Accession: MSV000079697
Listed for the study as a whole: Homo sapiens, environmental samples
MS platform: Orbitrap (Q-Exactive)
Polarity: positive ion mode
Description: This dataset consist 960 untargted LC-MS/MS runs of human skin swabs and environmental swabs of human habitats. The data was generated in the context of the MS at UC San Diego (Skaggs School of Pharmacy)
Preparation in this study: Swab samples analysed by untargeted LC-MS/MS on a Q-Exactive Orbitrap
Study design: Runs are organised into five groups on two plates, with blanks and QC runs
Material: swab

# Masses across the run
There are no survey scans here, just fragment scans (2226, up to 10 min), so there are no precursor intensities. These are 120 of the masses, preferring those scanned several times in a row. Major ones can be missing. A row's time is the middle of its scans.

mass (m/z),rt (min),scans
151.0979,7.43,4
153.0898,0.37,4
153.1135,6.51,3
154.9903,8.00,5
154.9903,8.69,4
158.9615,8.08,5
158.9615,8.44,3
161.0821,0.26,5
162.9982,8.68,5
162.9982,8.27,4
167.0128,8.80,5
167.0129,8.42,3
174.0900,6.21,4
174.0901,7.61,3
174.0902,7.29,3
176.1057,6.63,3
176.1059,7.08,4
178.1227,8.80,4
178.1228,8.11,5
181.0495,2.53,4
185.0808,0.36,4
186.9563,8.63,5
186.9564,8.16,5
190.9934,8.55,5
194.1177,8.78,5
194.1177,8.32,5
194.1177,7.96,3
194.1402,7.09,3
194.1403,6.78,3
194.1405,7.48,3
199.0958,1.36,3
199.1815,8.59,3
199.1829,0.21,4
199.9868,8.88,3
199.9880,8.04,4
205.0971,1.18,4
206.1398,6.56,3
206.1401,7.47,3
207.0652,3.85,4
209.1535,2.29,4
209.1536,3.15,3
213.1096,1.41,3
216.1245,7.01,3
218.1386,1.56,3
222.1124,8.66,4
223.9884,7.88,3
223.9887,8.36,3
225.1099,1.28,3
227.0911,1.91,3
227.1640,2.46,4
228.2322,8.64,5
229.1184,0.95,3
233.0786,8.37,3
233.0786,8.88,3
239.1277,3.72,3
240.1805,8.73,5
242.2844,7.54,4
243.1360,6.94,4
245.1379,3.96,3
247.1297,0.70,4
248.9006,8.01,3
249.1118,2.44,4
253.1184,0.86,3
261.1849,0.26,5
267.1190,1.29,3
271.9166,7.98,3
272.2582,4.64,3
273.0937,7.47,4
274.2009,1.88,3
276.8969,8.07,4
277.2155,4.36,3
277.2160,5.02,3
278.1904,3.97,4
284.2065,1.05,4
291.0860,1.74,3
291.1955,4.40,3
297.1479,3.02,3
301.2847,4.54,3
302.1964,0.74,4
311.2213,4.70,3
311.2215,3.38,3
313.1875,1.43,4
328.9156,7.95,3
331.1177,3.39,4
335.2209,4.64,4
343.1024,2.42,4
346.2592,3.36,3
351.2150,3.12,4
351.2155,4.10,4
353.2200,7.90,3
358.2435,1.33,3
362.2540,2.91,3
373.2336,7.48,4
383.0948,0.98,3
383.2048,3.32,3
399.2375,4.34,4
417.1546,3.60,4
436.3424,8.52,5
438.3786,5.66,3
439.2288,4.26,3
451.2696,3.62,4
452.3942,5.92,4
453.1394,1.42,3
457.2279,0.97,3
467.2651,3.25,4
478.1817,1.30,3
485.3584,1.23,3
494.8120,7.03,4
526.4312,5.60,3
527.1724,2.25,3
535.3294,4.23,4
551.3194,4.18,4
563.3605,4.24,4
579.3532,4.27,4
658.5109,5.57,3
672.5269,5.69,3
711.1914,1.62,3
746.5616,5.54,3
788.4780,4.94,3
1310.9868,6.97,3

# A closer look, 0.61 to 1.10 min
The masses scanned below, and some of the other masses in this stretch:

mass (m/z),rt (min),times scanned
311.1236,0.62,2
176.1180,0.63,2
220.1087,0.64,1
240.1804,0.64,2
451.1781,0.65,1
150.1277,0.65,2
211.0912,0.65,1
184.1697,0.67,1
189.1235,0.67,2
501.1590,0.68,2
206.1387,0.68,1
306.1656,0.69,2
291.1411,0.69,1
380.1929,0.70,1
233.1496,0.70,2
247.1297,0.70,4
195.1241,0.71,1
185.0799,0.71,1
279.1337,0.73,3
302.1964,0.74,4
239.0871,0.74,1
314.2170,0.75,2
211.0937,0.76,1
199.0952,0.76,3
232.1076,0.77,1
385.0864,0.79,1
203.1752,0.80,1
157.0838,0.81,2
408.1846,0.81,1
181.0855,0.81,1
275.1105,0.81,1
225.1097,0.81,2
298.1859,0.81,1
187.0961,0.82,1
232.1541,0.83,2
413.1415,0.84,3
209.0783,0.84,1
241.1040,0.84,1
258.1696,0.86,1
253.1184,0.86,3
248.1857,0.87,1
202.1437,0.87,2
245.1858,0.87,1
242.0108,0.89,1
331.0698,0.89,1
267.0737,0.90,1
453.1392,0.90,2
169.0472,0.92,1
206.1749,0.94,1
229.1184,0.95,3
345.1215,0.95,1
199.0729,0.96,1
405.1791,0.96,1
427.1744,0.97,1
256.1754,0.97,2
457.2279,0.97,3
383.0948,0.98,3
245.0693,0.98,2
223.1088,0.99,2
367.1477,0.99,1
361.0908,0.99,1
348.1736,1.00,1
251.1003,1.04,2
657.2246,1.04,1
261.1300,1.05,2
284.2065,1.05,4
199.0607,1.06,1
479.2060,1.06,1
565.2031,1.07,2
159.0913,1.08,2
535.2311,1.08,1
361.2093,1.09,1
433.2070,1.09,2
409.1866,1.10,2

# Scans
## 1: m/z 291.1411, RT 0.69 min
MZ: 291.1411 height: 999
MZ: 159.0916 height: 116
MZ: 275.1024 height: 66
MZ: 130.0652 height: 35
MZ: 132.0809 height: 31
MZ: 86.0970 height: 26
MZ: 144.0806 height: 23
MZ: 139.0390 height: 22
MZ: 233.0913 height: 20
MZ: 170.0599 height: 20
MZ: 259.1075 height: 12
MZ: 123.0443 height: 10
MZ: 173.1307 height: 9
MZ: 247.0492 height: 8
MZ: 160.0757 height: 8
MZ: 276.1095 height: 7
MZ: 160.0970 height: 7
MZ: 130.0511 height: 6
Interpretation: Fragments with one fitting formula: 132.0809 C9H10N+, 123.0443 C7H7O2+, 86.0970 C5H12N+.

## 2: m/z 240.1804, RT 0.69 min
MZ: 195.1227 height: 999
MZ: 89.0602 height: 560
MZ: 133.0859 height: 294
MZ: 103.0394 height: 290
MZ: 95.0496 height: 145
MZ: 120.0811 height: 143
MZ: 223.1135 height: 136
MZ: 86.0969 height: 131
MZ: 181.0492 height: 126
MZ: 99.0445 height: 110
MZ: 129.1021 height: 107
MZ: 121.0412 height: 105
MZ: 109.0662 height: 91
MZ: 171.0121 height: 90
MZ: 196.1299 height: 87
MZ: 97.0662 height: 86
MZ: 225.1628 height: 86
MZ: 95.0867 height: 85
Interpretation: Likely 3,6,9,12-Tetraoxatetradecan-1-ol, CCOCCOCCOCCOCCO (C10H22O5, [M+NH4]+). A better scan would help confirm this.
Fragment ions:
- 89.0602: C4H9O2+
- 95.0496: C6H7O+
- 99.0445: C5H7O2+
- 103.0394: C4H7O3+
- 195.1227: C8H19O5+ (loss of C2H7N)
Chance of each structure for C10H22O5 [M+NH4]+:
- 3,6,9,12-Tetraoxatetradecan-1-ol, CCOCCOCCOCCOCCO (0.72)
- other (0.28)

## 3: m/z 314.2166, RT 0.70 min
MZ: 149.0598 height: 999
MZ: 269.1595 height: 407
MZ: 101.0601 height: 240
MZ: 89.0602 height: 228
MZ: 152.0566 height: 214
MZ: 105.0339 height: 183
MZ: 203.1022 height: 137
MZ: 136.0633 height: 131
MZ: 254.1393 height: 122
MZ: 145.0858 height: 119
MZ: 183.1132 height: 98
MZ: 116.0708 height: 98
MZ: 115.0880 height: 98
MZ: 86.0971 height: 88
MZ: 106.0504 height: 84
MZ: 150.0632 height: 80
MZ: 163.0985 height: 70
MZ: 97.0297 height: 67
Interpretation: Best ion formula, uncertain: C13H32NO7+.
Fragment ions:
- 89.0602: C4H9O2+
- 101.0601: C5H9O2+
- 105.0339: C7H5O+
- 145.0858: C7H13O3+
- 149.0598: C9H9O2+
- 269.1595: C11H25O7+ (loss of C2H7N)

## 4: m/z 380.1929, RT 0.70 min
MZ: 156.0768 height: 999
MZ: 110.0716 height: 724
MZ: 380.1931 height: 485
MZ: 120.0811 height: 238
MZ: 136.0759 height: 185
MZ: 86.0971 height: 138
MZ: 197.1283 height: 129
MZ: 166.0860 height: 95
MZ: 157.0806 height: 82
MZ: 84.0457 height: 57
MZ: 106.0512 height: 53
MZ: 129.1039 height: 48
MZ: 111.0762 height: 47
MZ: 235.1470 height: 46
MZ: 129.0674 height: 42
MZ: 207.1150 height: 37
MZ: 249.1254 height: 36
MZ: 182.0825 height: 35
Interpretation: Best ion formula, uncertain: C17H26N5O5+.
Fragment ions:
- 86.0971: C5H12N+
- 110.0716: C5H8N3+
- 120.0811: C8H10N+
- 136.0759: C8H10NO+
- 156.0768: C6H10N3O2+
- 166.0860: C9H12NO2+
- 197.1283: C10H17N2O2+
- 380.1931: C17H26N5O5+ (precursor)
Chance of each structure for C17H25N5O5 [M+H]+:
- CCC(C)C(NC(=O)C1CCC(=O)N1)C(=O)NC(Cc1cnc[nH]1)C(=O)O (in silico) (0.12)
- other (0.88)

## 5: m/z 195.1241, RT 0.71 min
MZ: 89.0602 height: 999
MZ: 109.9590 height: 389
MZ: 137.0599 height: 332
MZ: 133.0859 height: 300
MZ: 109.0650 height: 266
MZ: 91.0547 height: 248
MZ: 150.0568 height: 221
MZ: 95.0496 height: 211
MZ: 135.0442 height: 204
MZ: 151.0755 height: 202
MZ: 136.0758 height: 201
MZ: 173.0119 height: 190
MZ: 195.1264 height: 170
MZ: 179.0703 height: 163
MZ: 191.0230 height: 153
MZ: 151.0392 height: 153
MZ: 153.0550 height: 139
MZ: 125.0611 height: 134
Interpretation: Fragments with one fitting formula: 136.0758 C8H10NO+, 133.0859 C6H13O3+, 89.0602 C4H9O2+.

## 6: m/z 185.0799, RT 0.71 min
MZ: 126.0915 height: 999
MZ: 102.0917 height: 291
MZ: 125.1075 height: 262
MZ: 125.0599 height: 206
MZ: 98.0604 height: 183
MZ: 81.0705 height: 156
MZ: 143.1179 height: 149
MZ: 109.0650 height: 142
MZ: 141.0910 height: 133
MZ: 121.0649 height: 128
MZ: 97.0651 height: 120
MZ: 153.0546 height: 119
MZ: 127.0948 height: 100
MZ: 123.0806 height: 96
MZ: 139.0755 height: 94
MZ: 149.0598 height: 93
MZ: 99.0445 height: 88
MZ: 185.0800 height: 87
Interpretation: Likely formula C9H12O4 ([M+H]+, ion C9H13O4+). Much of the strong signal is not assigned to this ion.

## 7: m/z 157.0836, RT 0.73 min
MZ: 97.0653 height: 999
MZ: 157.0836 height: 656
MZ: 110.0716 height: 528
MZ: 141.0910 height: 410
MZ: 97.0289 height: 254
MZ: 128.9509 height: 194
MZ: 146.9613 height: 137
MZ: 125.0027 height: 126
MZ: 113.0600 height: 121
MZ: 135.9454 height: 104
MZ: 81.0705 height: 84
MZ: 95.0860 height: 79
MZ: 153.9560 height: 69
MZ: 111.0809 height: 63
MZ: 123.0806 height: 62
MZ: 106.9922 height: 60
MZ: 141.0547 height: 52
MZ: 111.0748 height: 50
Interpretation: Best ion formula, uncertain: C6H14NaO3+. This spectrum alone may not be enough to confirm it.

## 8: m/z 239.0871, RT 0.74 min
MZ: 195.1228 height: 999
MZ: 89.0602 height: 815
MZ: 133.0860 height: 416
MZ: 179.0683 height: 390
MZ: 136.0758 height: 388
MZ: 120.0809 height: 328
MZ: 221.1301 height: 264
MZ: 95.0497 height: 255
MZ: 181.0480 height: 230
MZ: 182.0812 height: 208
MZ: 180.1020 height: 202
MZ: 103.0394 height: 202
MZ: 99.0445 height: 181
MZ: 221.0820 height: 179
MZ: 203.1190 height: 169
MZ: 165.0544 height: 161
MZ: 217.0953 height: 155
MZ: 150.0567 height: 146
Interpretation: Fragments with one fitting formula: 133.0860 C6H13O3+, 103.0394 C4H7O3+, 99.0445 C5H7O2+, 95.0497 C6H7O+.

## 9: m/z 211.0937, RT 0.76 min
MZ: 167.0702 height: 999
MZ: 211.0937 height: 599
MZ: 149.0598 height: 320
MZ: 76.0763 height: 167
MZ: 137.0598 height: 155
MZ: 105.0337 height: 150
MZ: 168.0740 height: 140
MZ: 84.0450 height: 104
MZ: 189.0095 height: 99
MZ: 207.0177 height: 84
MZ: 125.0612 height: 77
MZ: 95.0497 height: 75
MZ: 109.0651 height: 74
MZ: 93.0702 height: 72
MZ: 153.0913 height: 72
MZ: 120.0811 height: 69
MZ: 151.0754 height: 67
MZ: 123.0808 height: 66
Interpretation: Ion formula C9H16NaO4+; adduct and structure open. Another ion of the same compound would help confirm this.

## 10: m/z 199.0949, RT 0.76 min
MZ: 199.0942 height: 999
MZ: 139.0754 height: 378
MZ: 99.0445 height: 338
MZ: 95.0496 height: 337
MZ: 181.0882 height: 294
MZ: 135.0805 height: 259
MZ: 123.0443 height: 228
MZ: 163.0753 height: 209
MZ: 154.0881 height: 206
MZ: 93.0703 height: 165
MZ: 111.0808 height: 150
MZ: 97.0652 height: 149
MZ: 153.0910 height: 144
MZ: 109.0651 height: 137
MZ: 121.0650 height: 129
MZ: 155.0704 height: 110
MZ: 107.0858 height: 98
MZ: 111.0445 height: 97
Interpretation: Fragments with one fitting formula: 155.0704 C8H11O3+, 123.0443 C7H7O2+, 121.0650 C8H9O+, 109.0651 C7H9O+, 107.0858 C8H11+.

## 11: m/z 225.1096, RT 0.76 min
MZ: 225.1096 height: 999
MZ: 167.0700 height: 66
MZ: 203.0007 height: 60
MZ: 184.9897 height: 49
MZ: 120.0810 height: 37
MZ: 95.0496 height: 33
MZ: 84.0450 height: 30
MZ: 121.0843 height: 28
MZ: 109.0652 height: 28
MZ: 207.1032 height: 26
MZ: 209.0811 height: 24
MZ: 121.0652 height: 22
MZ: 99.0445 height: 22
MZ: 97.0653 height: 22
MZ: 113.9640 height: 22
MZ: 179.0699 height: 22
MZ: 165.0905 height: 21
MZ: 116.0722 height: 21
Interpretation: Fragments with one fitting formula: 120.0810 C8H10N+, 99.0445 C5H7O2+, 97.0653 C6H9O+.

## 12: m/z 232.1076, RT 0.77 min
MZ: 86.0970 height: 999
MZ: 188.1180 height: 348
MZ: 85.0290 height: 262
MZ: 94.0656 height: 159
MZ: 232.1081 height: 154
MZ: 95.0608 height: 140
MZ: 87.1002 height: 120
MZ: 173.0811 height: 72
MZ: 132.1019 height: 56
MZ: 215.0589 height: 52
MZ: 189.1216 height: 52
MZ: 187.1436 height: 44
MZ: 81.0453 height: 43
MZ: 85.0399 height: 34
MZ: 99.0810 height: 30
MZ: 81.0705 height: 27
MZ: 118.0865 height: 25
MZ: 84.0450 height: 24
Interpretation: Best ion formula, uncertain: C12H14N3O2+. This spectrum alone may not be enough to confirm it.

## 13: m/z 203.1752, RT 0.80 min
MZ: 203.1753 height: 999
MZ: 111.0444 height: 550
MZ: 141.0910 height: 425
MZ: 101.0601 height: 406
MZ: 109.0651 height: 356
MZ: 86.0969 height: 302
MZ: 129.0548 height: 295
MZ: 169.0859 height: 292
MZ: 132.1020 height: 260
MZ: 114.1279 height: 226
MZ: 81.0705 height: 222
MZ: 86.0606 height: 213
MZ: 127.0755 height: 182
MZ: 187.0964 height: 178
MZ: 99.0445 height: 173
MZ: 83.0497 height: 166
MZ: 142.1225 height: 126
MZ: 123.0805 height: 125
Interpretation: Fragments with one fitting formula: 132.1020 C6H14NO2+, 114.1279 C7H16N+, 101.0601 C5H9O2+, 86.0969 C5H12N+, 86.0606 C4H8NO+. Candidate ion formulas, none certain: C10H23N2O2+ 0.29.

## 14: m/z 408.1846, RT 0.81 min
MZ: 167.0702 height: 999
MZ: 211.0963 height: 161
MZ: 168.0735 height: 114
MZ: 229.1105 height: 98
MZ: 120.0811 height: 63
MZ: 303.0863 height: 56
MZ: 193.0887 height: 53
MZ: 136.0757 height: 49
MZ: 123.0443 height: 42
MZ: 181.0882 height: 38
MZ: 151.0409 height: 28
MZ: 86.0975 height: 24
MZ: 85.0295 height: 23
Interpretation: Tentatively COc1cc(CC(O)CO)cc(OC)c1OC1OC(CO)C(O)C(O)C1O or a related isomer (C17H26O10, [M+NH4]+).
Fragment ions:
- 123.0443: C7H7O2+
- 167.0702: C9H11O3+
- 211.0963: C11H15O4+

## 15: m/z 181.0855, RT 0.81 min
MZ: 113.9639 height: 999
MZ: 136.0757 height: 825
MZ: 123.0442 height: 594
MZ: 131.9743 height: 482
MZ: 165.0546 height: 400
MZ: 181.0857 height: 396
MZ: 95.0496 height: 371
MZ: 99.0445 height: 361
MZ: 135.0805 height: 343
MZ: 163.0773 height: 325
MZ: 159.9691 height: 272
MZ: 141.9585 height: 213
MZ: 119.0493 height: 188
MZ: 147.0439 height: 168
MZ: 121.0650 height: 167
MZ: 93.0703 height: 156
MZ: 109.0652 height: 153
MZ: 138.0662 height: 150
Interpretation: Best ion formula, uncertain: C10H13O3+.

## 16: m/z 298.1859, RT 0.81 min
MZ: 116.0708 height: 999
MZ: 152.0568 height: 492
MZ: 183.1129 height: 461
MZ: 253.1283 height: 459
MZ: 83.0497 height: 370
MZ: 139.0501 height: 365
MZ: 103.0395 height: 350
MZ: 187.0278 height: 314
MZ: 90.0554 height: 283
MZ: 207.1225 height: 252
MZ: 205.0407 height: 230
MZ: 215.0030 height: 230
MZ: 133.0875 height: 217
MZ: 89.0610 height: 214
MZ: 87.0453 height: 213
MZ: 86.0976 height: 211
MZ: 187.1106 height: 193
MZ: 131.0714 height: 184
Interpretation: Ion formula C12H28NO7+; adduct and structure open. A better scan would help confirm this.

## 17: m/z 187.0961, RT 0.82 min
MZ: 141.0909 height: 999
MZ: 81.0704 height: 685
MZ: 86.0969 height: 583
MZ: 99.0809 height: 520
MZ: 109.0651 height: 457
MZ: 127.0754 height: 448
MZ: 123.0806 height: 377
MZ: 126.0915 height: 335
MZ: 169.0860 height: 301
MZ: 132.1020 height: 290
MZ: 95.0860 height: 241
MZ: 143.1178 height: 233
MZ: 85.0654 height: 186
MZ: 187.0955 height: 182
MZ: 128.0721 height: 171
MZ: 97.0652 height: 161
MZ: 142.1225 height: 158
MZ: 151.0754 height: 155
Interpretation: Precursor loses H2O to 169.0860, 2 H2O to 151.0754, CH2O2 to 141.0909, C2H4O2 to 127.0754. Fragments with one fitting formula: 127.0754 C7H11O2+, 126.0915 C7H12NO+, 109.0651 C7H9O+, 99.0809 C6H11O+, 97.0652 C6H9O+, 95.0860 C7H11+, 85.0654 C5H9O+, 81.0704 C6H9+.

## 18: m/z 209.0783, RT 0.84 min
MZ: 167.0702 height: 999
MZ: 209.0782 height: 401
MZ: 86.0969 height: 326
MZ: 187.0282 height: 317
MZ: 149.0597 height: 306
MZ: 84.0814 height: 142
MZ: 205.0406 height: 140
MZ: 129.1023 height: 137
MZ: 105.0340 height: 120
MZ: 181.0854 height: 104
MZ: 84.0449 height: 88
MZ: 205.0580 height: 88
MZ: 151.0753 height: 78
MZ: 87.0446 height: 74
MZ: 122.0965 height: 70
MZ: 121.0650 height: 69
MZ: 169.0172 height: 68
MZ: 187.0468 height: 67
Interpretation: Fragments with one fitting formula: 129.1023 C6H13N2O+, 87.0446 C4H7O2+, 84.0449 C4H6NO+.

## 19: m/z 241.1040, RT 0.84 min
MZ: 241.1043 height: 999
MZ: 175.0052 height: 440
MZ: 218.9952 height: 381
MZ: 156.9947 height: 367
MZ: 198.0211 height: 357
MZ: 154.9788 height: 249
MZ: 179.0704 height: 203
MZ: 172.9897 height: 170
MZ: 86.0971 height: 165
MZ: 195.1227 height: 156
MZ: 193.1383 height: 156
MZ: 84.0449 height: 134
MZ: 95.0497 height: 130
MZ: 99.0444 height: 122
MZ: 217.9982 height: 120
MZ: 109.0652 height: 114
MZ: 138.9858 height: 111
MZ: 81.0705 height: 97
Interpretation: Fragments with one fitting formula: 99.0444 C5H7O2+, 81.0705 C6H9+.

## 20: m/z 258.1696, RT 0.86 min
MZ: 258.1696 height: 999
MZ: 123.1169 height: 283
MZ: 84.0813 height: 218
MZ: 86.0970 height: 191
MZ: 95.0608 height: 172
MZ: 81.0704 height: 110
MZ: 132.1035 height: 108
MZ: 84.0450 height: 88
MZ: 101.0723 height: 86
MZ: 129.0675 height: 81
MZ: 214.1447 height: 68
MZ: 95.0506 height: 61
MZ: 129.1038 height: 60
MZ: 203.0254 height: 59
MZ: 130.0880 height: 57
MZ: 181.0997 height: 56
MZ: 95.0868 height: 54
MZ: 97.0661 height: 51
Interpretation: Best ion formula, uncertain: C13H24NO4+.

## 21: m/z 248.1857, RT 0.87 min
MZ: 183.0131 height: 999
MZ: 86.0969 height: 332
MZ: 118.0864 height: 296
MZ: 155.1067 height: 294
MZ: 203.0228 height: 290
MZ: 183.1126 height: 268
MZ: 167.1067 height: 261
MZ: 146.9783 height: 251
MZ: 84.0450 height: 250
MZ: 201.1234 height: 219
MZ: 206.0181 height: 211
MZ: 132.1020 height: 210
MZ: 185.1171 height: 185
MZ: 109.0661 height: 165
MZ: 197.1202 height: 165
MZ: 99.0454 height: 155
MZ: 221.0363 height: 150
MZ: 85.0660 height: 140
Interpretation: Best ion formula, uncertain: C12H26NO4+. A better scan would help confirm this. Much of the strong signal is not assigned to this ion.

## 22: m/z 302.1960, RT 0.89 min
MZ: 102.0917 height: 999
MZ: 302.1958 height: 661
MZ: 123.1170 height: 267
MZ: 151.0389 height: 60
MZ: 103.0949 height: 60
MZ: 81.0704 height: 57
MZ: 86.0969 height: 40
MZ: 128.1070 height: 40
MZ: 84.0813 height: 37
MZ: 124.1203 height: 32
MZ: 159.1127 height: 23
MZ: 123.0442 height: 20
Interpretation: Likely CC1(C)CC(OC(=O)CCC(=O)O)CC(C)(C)N1CCO (C15H27NO5, [M+H]+).
Fragment ions:
- 81.0704: C6H9+
- 86.0969: C5H12N+
- 102.0917: C5H12NO+
- 123.1170: C9H15+
- 151.0389: C8H7O3+
- 302.1958: C15H28NO5+ (precursor)
Chance of each structure for C15H27NO5 [M+H]+:
- CC1(C)CC(OC(=O)CCC(=O)O)CC(C)(C)N1CCO (0.71)
- other (0.29)

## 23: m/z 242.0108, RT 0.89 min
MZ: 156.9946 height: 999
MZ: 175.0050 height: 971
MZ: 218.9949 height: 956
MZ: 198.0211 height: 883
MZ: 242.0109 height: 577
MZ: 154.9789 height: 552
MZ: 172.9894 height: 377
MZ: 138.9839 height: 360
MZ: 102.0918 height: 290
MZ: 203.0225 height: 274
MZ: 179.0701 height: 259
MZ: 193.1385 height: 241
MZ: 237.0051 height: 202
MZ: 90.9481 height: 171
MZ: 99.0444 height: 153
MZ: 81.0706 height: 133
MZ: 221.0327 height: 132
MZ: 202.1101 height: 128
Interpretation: Likely iron adduct ion: FeC8H12NO4+.

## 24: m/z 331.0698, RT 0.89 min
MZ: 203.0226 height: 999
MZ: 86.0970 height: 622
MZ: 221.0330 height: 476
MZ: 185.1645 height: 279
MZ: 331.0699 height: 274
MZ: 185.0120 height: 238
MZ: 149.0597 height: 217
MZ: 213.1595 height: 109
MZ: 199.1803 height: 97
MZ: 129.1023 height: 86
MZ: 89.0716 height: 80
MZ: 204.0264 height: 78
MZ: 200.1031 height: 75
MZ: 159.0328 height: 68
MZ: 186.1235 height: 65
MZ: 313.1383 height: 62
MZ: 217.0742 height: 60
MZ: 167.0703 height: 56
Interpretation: Precursor loses C6H10O4 to 185.0120. Fragments with one fitting formula: 129.1023 C6H13N2O+, 89.0716 C3H9N2O+, 86.0970 C5H12N+.

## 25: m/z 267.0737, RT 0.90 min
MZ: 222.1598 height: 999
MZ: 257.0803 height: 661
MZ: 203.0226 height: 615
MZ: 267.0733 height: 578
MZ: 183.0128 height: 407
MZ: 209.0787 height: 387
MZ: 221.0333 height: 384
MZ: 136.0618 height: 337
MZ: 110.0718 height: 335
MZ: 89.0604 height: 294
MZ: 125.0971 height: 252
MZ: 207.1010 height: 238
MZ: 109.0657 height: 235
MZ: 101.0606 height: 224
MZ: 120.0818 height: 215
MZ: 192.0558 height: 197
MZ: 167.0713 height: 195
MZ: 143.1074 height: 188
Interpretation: Fragments with one fitting formula: 136.0618 C5H6N5+, 89.0604 C4H9O2+.

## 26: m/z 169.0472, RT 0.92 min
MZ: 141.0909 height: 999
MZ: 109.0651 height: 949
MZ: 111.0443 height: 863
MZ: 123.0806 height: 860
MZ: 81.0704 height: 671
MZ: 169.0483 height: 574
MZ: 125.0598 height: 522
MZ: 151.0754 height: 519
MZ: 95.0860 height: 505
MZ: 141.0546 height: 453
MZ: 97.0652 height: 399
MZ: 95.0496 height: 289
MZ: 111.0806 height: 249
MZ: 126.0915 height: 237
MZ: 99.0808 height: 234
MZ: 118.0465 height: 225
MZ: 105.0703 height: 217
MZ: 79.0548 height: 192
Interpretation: Best ion formula, uncertain: C6H10NaO4+. A better scan would help confirm this. Much of the strong signal is not assigned to this ion.

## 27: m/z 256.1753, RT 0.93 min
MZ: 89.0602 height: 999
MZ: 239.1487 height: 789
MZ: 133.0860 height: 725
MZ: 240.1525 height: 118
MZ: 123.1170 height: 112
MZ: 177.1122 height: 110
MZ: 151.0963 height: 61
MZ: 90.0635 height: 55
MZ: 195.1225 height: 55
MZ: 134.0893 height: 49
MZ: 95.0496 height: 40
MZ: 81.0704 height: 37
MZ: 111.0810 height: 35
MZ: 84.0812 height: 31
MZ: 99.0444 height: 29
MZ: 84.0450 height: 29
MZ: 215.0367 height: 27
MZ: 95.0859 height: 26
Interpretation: Likely pentaethylene glycol, OCCOCCOCCOCCOCCO (C10H22O6, [M+NH4]+). Class: Organooxygen compounds.
Fragment ions:
- 89.0602: C4H9O2+ (*CCOCCO)
- 95.0496: C6H7O+
- 123.1170: C9H15+
- 133.0860: C6H13O3+ (*CCOCCOCCO)
- 151.0963: C6H15O4+ (*OCCOCCOCCO)
- 177.1122: C8H17O4+ (*CCOCCOCCOCCO)
- 195.1225: C8H19O5+ (*OCCOCCOCCOCCO)
- 239.1487: C10H23O6+ (loss of NH3)
Chance of each structure for C10H22O6 [M+NH4]+:
- pentaethylene glycol, OCCOCCOCCOCCOCCO (0.79)
- other (0.21)

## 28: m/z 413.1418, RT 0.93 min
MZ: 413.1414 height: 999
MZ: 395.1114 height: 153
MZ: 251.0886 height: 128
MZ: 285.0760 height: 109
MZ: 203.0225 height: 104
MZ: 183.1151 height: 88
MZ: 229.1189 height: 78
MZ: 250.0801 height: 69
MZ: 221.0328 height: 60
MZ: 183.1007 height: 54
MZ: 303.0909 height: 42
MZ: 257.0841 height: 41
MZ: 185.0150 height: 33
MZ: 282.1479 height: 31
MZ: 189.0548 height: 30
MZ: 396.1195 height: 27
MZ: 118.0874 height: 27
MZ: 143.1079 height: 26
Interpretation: Comes out with scan 14, and together they fit one molecule, C17H26O10, as [M+NH4]+ there and [M+Na]+ here. That would make the ion C17H26NaO10+.

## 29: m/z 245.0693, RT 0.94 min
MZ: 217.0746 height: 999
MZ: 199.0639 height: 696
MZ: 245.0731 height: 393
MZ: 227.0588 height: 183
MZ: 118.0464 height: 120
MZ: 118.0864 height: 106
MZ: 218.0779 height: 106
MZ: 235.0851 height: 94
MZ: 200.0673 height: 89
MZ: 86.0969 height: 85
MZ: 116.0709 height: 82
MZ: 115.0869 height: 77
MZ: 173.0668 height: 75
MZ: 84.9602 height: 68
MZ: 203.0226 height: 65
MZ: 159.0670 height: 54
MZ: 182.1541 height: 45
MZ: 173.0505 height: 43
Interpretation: Likely metal adduct ion.

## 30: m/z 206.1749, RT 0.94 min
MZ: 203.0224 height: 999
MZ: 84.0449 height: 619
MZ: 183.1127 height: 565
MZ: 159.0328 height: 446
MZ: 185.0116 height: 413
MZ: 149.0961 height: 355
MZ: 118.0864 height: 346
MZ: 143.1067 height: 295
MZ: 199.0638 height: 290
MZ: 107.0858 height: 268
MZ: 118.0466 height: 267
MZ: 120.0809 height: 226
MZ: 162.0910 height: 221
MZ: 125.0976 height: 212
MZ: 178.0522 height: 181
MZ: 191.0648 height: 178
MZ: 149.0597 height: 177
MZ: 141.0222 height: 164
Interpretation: Best ion formula, uncertain: C10H24NO3+. A better scan would help confirm this. Much of the strong signal is not assigned to this ion.

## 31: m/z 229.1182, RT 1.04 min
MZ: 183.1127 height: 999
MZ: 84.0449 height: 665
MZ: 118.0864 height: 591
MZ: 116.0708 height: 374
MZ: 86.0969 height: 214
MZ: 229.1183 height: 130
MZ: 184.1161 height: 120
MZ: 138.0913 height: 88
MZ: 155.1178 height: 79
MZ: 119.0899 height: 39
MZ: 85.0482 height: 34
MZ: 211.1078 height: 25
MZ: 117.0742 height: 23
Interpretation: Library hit: Pyroglutamylvaline; C10H16N2O4; [M+H]+; CC(C)C(NC(=O)C1CCC(=O)N1)C(=O)O.
Fragment ions:
- 84.0449: C4H6NO+ (*C1CCC(=O)N1)
- 86.0969: C5H12N+
- 116.0708: C5H10NO2+
- 118.0864: C5H12NO2+
- 138.0913: C8H12NO+ (loss of C2H5NO3)
- 155.1178: C8H15N2O+ (loss of C2H2O3)
- 183.1127: C9H15N2O2+ (loss of CH2O2)
- 211.1078: C10H15N2O3+ (loss of H2O)
- 229.1183: C10H17N2O4+ (precursor)

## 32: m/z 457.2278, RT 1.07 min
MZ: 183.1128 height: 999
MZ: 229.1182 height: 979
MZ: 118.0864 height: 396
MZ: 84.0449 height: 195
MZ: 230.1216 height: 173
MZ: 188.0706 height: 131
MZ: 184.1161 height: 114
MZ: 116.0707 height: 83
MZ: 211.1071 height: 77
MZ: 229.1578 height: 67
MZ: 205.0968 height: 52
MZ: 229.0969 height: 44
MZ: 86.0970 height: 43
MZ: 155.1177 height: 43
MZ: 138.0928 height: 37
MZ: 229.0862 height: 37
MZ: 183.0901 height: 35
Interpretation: Elutes with scan 31, and together they fit one molecule, C10H16N2O4, as [M+H]+ there and [2M+H]+ here. So this ion is probably C20H33N4O8+.
Fragment ions:
- 84.0449: C4H6NO+
- 86.0970: C5H12N+
- 116.0707: C5H10NO2+
- 118.0864: C5H12NO2+
- 155.1177: C8H15N2O+
- 183.1128: C9H15N2O2+
- 188.0706: C11H10NO2+
- 205.0968: C11H13N2O2+
- 211.1071: C10H15N2O3+
- 229.0969: C13H13N2O2+
- 229.1182: C10H17N2O4+

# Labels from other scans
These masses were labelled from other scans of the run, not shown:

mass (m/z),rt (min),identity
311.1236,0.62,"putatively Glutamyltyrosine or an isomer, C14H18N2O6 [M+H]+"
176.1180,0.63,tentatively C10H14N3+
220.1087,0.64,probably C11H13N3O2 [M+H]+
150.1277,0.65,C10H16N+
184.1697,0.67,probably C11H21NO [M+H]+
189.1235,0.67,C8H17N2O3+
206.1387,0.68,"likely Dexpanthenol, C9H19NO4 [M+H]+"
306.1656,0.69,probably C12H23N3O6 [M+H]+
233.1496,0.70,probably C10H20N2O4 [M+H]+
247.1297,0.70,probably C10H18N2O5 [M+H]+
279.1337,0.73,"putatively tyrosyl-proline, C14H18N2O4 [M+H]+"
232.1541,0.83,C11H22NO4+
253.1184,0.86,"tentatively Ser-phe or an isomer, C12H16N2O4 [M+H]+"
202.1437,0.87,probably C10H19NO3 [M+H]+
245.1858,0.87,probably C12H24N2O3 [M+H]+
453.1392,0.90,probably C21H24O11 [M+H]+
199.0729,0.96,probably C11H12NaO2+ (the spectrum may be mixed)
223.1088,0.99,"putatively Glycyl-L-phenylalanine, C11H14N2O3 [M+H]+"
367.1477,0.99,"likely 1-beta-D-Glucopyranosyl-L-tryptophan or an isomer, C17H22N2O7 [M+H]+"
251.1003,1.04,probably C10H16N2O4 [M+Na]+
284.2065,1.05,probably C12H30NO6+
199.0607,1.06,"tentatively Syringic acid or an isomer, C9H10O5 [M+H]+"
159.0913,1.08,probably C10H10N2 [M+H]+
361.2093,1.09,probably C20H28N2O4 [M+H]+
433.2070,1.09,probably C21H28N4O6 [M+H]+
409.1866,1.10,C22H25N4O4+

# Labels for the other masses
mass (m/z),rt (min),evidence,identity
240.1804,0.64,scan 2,"likely 3,6,9,12-Tetraoxatetradecan-1-ol, C10H22O5 [M+NH4]+, usually a lab contaminant"
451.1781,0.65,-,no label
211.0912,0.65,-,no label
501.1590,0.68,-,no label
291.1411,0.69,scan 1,no label
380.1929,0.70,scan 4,tentatively C17H26N5O5+
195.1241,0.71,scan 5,no label
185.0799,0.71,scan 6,probably C9H12O4 [M+H]+ (the spectrum may be mixed)
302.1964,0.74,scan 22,"likely CC1(C)CC(OC(=O)CCC(=O)O)CC(C)(C)N1CCO, C15H27NO5 [M+H]+, usually a lab contaminant"
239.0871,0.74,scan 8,no label
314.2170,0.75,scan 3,tentatively C13H32NO7+
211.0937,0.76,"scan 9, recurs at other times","probably C9H16NaO4+ (perhaps background, or a peak's tail)"
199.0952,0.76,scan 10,no label
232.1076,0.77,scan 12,tentatively C12H14N3O2+
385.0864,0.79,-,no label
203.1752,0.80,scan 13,no label
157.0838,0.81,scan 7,tentatively C6H14NaO3+
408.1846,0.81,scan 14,"tentatively COc1cc(CC(O)CO)cc(OC)c1OC1OC(CO)C(O)C(O)C1O or an isomer, C17H26O10 [M+NH4]+"
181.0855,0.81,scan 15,tentatively C10H13O3+
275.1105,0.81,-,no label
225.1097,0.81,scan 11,no label
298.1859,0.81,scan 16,probably C12H28NO7+
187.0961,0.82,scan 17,no label
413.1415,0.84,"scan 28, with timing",probably [M+Na]+ of the molecule that gives 408.1846 (tentatively COc1cc(CC(O)CO)cc(OC)c1OC1OC(CO)C(O)C(O)C1O or an isomer)
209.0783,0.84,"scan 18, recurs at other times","no label (perhaps background, or a peak's tail)"
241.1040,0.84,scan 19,no label
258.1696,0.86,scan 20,tentatively C13H24NO4+
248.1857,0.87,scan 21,tentatively C12H26NO4+ (the spectrum may be mixed)
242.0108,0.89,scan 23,probably an iron adduct ion
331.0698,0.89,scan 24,no label
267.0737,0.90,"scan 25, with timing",probably [M+K]+ of the molecule that gives 229.1184 (putatively Pyroglutamylvaline)
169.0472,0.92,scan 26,tentatively C6H10NaO4+ (the spectrum may be mixed)
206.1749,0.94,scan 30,tentatively C10H24NO3+ (the spectrum may be mixed)
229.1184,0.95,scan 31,"putatively Pyroglutamylvaline, C10H16N2O4 [M+H]+"
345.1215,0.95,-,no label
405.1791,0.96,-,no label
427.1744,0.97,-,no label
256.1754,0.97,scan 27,"likely pentaethylene glycol, C10H22O6 [M+NH4]+, usually a lab contaminant"
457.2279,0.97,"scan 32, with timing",probably [2M+H]+ of the molecule that gives 229.1184 (putatively Pyroglutamylvaline)
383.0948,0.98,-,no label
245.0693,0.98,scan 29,probably a metal adduct ion
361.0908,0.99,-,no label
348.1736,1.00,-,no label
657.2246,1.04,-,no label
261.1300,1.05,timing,"probably [M+Na]+ of the molecule that gives 256.1754 (likely pentaethylene glycol), usually a lab contaminant"
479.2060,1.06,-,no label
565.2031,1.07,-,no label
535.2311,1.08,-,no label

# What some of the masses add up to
- At 0.81 min, 2 masses probably come from one molecule, tentatively COc1cc(CC(O)CO)cc(OC)c1OC1OC(CO)C(O)C(O)C1O or an isomer (C17H26O10): 408.1846 [M+NH4]+ and 413.1415 [M+Na]+.
- At 0.95 min, 3 masses probably come from one molecule, putatively Pyroglutamylvaline (C10H16N2O4): 229.1184 [M+H]+, 267.0737 [M+K]+ and 457.2279 [2M+H]+.
- At 0.97 min, 2 masses probably come from one molecule, likely pentaethylene glycol (C10H22O6), usually a lab contaminant: 256.1754 [M+NH4]+ and 261.1300 [M+Na]+.